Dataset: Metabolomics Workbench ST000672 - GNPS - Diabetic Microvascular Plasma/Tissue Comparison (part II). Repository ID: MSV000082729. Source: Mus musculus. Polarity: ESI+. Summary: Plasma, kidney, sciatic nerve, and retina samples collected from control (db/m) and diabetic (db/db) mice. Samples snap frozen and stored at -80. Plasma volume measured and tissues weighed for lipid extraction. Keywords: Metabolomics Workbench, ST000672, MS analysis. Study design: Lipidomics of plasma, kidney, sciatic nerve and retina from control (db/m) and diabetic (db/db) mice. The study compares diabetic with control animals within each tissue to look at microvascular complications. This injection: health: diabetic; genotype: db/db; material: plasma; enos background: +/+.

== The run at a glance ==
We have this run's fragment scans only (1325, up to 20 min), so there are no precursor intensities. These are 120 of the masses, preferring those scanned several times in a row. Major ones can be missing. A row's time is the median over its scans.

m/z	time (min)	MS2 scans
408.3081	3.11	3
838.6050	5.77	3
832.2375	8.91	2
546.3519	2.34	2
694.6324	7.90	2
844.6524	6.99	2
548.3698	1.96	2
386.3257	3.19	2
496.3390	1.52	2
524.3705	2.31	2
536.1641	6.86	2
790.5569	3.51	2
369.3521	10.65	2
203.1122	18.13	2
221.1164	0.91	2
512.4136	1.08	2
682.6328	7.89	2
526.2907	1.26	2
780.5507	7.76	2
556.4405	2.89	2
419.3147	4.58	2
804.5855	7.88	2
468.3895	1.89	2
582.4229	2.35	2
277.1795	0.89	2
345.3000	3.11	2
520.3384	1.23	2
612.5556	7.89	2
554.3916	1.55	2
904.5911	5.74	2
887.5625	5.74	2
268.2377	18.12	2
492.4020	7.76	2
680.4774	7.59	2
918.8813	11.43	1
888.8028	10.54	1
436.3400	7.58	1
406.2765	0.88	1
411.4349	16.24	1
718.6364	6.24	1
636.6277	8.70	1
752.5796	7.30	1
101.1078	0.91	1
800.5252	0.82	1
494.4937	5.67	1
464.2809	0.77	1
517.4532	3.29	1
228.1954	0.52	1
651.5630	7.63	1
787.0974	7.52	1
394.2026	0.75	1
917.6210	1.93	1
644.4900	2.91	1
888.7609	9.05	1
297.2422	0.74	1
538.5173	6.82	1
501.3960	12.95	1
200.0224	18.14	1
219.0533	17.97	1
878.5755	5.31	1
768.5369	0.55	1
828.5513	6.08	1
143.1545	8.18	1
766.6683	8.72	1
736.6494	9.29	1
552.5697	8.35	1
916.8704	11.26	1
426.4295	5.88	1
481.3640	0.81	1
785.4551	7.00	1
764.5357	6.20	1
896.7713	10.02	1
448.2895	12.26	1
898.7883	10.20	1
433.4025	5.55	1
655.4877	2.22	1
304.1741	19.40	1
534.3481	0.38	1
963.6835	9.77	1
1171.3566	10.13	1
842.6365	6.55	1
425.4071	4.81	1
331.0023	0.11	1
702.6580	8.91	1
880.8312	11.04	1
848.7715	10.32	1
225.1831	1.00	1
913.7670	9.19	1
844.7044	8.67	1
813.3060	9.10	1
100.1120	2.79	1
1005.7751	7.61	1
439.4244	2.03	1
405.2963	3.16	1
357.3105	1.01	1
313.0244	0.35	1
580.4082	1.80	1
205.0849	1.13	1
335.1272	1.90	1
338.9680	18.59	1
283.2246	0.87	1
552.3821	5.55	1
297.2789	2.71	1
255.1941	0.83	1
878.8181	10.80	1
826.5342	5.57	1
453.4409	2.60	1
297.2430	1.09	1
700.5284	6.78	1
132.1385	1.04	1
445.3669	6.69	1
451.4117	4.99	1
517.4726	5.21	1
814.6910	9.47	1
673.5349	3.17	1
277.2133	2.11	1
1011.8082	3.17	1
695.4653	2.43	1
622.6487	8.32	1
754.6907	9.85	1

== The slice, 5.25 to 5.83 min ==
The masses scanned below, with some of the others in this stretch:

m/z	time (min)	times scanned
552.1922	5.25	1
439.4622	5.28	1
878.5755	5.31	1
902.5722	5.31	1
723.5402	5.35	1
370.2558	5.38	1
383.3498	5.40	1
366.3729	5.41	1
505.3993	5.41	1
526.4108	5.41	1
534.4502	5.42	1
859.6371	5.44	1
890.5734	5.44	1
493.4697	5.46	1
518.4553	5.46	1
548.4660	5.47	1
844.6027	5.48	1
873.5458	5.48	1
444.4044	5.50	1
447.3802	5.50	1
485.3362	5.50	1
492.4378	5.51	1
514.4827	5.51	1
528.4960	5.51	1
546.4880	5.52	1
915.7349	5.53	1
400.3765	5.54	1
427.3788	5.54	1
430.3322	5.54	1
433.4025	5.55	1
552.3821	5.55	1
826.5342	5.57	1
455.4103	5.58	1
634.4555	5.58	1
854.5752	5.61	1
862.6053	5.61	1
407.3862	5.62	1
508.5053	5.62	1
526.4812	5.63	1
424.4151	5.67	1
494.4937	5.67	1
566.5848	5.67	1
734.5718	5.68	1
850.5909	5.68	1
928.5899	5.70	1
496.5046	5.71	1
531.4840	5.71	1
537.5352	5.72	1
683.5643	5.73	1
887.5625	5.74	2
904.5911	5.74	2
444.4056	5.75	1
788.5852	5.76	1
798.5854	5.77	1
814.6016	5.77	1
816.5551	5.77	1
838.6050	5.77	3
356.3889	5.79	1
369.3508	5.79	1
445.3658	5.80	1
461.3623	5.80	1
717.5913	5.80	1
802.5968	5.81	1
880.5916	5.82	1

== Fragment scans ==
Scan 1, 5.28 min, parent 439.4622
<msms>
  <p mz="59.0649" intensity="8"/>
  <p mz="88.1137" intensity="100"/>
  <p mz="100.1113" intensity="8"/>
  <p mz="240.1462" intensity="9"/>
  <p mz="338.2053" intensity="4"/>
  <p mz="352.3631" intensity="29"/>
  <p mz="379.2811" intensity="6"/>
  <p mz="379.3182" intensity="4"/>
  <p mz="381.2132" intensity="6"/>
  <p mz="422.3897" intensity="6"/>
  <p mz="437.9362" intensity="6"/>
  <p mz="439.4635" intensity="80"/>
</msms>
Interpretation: Tentative composition C28H59N2O+. This scan alone may not settle the call. Confidence 0.89.
Peak formulas, by exact mass: 439.4635 = precursor | 100.1113 = C6H14N+ | 88.1137 = C5H14N+

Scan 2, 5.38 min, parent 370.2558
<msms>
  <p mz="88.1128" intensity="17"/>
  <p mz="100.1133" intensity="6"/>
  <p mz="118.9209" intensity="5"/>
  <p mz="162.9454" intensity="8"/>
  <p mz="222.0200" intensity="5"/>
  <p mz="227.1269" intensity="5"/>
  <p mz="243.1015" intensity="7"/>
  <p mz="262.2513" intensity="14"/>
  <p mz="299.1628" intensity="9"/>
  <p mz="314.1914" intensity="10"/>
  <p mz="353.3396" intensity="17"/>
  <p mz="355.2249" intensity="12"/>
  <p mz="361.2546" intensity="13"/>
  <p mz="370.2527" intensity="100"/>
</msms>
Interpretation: Low-mass fragments fit 100.1133 C6H14N+, 88.1128 C5H14N+. No formula scored well. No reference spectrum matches.

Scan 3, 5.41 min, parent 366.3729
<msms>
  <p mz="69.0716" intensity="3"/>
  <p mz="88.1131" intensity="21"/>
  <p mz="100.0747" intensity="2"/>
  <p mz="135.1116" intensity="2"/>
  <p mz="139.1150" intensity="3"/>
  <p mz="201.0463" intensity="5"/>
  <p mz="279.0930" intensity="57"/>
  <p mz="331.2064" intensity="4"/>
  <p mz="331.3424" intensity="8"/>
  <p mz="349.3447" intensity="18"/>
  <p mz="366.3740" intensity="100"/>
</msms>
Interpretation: Tentative composition C24H48NO+.

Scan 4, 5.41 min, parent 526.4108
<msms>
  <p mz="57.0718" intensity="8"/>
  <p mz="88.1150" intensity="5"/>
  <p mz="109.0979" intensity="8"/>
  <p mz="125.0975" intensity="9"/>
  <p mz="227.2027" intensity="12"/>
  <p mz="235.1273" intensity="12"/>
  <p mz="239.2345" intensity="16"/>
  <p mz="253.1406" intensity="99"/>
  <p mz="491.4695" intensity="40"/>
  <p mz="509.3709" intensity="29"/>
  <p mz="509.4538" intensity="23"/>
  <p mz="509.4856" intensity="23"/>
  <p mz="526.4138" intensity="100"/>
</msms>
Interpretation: Tentative composition C30H56NO6+. This scan alone may not settle the call.

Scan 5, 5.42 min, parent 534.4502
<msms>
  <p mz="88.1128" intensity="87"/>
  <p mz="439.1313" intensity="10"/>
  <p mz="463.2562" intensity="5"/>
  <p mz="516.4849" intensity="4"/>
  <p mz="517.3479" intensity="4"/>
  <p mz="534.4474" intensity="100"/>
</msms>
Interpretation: Low-mass fragments fit 88.1128 C5H14N+. Candidate ion formulas, none certain: C33H60NO4+ 0.30. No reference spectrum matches.

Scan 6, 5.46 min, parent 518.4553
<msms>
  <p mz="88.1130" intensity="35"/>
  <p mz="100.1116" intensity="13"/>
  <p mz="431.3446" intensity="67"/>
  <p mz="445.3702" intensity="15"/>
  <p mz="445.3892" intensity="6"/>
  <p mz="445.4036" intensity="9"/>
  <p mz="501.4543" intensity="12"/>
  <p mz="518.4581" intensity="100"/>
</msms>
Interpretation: Low-mass fragments fit 100.1116 C6H14N+, 88.1130 C5H14N+. No formula scored well. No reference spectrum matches.

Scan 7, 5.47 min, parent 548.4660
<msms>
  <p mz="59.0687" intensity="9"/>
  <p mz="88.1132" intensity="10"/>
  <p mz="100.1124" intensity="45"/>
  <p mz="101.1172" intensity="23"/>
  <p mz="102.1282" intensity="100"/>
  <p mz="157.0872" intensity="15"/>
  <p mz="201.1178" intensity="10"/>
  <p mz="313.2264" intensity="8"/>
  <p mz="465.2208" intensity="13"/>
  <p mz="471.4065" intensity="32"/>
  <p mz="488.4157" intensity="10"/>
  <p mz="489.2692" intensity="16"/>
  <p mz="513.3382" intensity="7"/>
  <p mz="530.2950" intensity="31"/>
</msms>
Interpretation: Low-mass fragments fit 102.1282 C6H16N+, 100.1124 C6H14N+, 88.1132 C5H14N+. Candidate ion formulas, none certain: C34H62NO4+ 0.46. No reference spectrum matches.

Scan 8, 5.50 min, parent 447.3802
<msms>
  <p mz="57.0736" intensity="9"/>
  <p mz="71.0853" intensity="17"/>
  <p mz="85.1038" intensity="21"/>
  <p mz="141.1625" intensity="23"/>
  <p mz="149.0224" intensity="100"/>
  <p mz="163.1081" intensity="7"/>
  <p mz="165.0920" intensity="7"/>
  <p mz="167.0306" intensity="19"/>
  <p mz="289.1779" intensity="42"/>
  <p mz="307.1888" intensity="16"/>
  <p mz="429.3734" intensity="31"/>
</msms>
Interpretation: Tentative composition C29H51O3+. This scan alone may not settle the call.

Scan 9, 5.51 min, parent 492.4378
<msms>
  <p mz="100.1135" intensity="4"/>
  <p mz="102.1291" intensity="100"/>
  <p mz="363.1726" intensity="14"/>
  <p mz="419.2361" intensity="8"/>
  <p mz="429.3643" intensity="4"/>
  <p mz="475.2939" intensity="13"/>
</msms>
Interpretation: Tentative composition C31H58NO3+. This scan alone may not settle the call. Confidence 0.77.

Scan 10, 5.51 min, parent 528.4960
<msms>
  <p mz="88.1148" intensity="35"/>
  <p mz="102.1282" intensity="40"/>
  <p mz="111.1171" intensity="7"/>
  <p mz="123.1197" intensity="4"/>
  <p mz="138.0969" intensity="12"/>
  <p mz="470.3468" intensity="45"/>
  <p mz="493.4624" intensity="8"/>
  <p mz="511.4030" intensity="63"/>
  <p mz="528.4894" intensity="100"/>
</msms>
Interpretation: Mass differences fit H2O + NH3 to 493.4624. Low-mass fragments fit 111.1171 C8H15+, 102.1282 C6H16N+. No formula scored well. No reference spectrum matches.

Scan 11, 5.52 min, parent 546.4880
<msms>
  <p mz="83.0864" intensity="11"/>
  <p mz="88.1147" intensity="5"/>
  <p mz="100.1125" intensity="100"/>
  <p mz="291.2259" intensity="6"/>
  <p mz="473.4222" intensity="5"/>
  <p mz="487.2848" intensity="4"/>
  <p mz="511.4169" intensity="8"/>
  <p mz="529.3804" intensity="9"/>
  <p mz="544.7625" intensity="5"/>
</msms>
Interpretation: Low-mass fragments fit 100.1125 C6H14N+, 83.0864 C6H11+. No formula scored well. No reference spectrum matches.

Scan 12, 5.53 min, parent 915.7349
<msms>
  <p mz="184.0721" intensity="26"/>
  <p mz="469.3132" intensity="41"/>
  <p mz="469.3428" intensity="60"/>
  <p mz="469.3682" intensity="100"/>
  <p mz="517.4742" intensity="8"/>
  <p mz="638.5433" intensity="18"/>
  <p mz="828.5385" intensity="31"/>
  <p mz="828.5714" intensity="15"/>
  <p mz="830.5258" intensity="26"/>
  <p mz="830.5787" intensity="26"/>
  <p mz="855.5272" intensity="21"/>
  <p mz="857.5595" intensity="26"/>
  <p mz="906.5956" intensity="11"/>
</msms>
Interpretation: Tentative composition C58H100NaO6+. This ion alone may not settle the call. Confidence 0.56.
Peak formulas, by exact mass: 469.3428 = C32H46NaO+ | 469.3132 = C33H41O2+

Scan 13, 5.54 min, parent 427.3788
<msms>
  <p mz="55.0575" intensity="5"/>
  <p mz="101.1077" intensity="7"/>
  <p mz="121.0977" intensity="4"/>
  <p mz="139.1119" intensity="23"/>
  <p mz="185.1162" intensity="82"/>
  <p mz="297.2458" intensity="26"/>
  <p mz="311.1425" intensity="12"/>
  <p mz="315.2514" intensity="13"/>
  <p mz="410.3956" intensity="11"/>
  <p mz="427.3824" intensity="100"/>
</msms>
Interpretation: C26H51O4+; most likely C26H50O4 as [M+H]+. No structure assigned. Confidence 0.93. Class: Fatty Acyls. This scan alone may not settle the call.
Peak formulas, by exact mass: 427.3824 = precursor | 315.2514 = C18H35O4+ | 185.1162 = C10H17O3+ | 139.1119 = C9H15O+

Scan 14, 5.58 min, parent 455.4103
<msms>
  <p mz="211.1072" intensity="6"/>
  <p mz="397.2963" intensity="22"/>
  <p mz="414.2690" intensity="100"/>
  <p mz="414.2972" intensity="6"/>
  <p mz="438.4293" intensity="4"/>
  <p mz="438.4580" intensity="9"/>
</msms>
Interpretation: Tentative composition C28H55O4+. This ion alone may not settle the call. Some main peaks are unassigned, so the spectrum may be mixed.

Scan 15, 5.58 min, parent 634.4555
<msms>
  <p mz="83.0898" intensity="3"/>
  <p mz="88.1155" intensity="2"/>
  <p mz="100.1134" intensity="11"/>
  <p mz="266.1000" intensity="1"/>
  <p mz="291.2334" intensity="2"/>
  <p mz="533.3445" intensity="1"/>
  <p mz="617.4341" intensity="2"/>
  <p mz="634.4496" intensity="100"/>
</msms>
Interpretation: Mass differences fit NH3 to 617.4341. Low-mass fragments fit 100.1134 C6H14N+. No formula scored well. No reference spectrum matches.

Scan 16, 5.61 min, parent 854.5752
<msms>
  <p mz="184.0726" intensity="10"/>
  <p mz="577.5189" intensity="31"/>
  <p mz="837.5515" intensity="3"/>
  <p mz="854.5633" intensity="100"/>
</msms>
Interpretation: Tentative composition C43H85NO13P+. Confidence 0.59.
Peak formulas, by exact mass: 837.5515 = C43H82O13P+ | 577.5189 = C37H69O4+ | 184.0726 = C5H15NO4P+

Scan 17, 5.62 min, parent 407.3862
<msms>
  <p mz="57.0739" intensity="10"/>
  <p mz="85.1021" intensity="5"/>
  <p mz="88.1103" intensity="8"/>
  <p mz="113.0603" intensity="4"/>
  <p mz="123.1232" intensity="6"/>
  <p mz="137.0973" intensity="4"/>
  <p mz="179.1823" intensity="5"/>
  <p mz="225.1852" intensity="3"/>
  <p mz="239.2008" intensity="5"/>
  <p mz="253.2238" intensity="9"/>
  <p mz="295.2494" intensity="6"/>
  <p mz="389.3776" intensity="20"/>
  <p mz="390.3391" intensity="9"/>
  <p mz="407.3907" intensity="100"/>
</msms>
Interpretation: Mass differences fit H2O to 389.3776. Low-mass fragments fit 137.0973 C9H13O+, 85.1021 C6H13+. No formula scored well. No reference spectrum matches.

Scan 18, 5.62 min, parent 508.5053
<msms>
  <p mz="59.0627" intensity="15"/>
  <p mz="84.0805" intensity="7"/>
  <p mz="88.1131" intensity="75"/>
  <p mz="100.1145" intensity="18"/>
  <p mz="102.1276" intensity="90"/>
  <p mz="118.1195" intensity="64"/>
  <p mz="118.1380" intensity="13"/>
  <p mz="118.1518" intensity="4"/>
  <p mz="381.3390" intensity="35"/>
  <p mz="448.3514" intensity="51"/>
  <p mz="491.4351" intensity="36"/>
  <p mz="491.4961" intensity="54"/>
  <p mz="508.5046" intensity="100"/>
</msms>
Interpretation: Low-mass fragments fit 102.1276 C6H16N+, 88.1131 C5H14N+, 84.0805 C5H10N+. No formula scored well. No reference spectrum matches.

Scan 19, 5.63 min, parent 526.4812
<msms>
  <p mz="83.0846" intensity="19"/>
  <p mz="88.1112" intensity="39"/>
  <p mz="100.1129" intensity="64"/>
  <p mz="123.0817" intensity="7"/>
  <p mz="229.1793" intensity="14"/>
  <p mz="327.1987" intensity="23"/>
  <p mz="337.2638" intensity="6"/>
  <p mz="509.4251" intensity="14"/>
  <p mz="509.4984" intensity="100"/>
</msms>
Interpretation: Low-mass fragments fit 123.0817 C8H11O+, 100.1129 C6H14N+, 88.1112 C5H14N+, 83.0846 C6H11+. No formula scored well. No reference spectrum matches.

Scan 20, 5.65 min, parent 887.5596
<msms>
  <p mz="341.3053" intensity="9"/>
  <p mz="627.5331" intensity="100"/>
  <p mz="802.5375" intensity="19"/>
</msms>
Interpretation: A weak lead: PI 38:4, C47H83O13P, [M+H]+. Confidence 0.59.
Peak formulas, by exact mass: 341.3053 = C21H41O3+

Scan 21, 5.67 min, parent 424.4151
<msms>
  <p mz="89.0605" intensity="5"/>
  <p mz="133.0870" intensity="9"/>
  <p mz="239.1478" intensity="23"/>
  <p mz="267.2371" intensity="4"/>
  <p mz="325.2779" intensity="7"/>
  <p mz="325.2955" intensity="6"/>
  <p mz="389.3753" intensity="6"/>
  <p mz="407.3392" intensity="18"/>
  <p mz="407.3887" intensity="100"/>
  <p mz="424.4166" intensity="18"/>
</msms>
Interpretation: Tentative composition C27H54NO2+. This scan alone may not settle the call. Confidence 0.76.
Peak formulas, by exact mass: 424.4166 = precursor | 407.3887 = C27H51O2+ | 389.3753 = C27H49O+

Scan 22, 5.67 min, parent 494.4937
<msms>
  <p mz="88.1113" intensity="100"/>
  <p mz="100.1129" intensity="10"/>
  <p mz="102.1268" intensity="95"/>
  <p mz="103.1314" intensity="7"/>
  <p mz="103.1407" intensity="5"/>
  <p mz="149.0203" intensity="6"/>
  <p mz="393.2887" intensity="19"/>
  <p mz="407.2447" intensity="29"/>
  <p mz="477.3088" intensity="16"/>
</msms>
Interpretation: Candidate ion formulas, none certain: C32H64NO2+ 0.72. If C32H64NO2+: fragments: 102.1268 C6H16N+, 100.1129 C6H14N+, 88.1113 C5H14N+. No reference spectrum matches.

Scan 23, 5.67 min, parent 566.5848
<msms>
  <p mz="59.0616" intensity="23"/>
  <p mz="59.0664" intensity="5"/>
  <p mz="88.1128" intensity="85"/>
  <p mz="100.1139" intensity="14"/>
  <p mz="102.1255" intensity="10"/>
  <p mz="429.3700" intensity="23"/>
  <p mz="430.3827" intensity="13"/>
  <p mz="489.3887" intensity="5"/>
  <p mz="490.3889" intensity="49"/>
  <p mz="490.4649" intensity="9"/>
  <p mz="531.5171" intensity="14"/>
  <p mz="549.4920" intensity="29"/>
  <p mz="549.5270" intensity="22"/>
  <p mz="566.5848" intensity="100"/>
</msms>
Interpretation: Low-mass fragments fit 88.1128 C5H14N+, 59.0616 C2H7N2+. No formula scored well. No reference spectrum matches.

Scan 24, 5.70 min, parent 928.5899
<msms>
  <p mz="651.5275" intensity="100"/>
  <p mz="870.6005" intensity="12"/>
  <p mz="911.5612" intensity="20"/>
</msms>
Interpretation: A weak lead: PI 40:6, C49H83O13P, [M+NH4]+. Confidence 0.58.
Peak formulas, by exact mass: 911.5612 = C49H84O13P+

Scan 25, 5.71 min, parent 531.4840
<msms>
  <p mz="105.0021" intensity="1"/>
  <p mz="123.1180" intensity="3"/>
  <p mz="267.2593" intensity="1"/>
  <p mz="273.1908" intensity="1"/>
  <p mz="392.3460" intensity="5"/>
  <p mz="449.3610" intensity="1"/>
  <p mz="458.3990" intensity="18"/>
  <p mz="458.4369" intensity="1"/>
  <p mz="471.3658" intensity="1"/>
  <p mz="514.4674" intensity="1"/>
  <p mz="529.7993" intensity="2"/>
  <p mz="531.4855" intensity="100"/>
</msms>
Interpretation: Low-mass fragments fit 123.1180 C9H15+. Candidate ion formulas, none certain: C34H63N2O2+ 0.13. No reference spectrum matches.

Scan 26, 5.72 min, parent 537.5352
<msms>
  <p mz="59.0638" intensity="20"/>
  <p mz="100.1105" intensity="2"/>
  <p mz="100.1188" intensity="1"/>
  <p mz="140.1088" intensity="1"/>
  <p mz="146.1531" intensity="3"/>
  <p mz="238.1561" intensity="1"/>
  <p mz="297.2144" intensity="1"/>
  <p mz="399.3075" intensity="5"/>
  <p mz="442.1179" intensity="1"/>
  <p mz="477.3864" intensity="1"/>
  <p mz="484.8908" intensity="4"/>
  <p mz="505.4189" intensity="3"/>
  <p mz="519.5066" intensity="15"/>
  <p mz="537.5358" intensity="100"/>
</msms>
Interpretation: Tentative composition C34H69N2O2+. This ion alone may not settle the call.

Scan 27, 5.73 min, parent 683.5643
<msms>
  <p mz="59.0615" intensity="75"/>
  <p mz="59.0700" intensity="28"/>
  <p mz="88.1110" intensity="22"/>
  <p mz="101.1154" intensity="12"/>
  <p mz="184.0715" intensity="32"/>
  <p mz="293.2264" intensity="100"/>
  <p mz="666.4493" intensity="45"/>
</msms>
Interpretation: Low-mass fragments fit 88.1110 C5H14N+, 59.0615 C2H7N2+. No formula scored well. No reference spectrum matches.

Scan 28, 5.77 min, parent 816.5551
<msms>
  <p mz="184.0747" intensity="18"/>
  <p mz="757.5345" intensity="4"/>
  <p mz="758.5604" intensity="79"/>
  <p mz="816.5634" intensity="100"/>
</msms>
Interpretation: Tentative composition C47H79NO8P+.

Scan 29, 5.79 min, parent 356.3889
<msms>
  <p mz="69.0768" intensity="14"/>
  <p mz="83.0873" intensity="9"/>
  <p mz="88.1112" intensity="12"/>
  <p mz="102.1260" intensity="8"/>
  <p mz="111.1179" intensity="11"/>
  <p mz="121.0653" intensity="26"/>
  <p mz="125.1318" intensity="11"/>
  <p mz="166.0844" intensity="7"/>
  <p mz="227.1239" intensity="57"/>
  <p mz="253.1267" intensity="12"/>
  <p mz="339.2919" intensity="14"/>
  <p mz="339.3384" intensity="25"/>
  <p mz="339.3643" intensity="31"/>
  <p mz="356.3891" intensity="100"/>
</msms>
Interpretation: Mass differences fit NH3 to 339.3643. Low-mass fragments fit 125.1318 C9H17+, 111.1179 C8H15+, 88.1112 C5H14N+. No formula scored well. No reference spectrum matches.

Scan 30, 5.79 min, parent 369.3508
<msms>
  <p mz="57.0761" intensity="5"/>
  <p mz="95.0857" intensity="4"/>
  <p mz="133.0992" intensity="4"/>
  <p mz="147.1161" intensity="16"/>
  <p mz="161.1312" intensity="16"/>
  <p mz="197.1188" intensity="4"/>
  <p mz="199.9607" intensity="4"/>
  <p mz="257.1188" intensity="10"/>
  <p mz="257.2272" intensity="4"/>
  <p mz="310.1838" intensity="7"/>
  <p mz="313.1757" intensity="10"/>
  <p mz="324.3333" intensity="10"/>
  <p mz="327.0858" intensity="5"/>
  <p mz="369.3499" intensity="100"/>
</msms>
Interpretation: Tentative composition C27H45+. Possibly formed in the source.

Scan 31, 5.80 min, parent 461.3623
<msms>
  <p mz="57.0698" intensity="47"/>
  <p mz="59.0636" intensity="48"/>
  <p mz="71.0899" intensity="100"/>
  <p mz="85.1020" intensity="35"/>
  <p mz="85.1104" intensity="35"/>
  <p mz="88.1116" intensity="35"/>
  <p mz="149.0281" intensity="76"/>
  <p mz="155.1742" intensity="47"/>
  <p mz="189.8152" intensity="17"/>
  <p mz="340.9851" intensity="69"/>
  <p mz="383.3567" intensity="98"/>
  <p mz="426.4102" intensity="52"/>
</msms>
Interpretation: Low-mass fragments fit 88.1116 C5H14N+, 85.1020 C6H13+, 57.0698 C4H9+. No formula scored well. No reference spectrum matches.

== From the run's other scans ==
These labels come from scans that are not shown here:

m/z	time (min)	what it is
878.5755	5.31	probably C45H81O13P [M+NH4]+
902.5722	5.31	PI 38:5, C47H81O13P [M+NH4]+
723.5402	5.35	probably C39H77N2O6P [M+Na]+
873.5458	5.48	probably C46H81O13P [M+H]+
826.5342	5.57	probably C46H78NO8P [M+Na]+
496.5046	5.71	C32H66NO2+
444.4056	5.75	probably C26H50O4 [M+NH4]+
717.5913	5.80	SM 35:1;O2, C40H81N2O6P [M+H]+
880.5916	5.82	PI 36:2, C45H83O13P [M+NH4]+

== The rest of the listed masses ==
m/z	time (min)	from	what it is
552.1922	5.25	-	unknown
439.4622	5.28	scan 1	tentatively C28H59N2O+
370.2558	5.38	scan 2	unknown
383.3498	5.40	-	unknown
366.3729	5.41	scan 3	tentatively C24H48NO+
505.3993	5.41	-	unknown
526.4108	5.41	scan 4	tentatively C30H56NO6+
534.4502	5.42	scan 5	unknown
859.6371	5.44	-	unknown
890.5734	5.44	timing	probably [M+NH4]+ of the molecule that gives 873.5458 (C46H81O13P)
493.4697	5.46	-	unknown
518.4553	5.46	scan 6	unknown
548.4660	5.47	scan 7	unknown
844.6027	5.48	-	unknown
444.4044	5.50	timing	probably [M+NH4]+ of the molecule that gives 427.3788 (C26H50O4)
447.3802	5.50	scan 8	tentatively C29H51O3+
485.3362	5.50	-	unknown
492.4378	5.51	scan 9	tentatively C31H58NO3+
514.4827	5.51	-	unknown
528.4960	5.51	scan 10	unknown
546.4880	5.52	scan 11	unknown
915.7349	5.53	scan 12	tentatively C58H100NaO6+
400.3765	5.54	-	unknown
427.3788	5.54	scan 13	probably C26H50O4 [M+H]+
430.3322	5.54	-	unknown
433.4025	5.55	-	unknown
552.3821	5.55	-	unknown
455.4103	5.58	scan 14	tentatively C28H55O4+ (the spectrum may be mixed)
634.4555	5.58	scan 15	unknown
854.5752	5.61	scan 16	tentatively C43H85NO13P+
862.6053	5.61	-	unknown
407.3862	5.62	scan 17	unknown
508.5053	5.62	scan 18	unknown
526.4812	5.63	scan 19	unknown
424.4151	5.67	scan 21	tentatively C27H54NO2+
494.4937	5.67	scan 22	unknown
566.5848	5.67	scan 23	unknown
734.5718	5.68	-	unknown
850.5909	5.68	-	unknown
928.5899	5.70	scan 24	tentatively PI 40:6, C49H83O13P [M+NH4]+
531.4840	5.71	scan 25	unknown
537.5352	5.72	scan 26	tentatively C34H69N2O2+
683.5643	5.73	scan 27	unknown
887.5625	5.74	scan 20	tentatively PI 38:4, C47H83O13P [M+H]+
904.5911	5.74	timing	probably [M+NH4]+ of the molecule that gives 887.5625 (tentatively PI 38:4)
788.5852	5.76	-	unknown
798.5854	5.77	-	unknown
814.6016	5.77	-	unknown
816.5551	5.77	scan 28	tentatively C47H79NO8P+
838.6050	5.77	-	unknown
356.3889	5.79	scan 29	unknown
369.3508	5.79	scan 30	tentatively C27H45+
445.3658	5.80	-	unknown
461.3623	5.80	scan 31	unknown
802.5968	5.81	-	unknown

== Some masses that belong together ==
- At 5.48 min, 2 masses probably come from one molecule, C46H81O13P: 873.5458 [M+H]+ and 890.5734 [M+NH4]+.
- At 5.54 min, 2 masses probably come from one molecule, C26H50O4: 427.3788 [M+H]+ and 444.4044 [M+NH4]+.
- At 5.74 min, 2 masses probably come from one molecule, tentatively PI 38:4 (C47H83O13P): 887.5625 [M+H]+ and 904.5911 [M+NH4]+.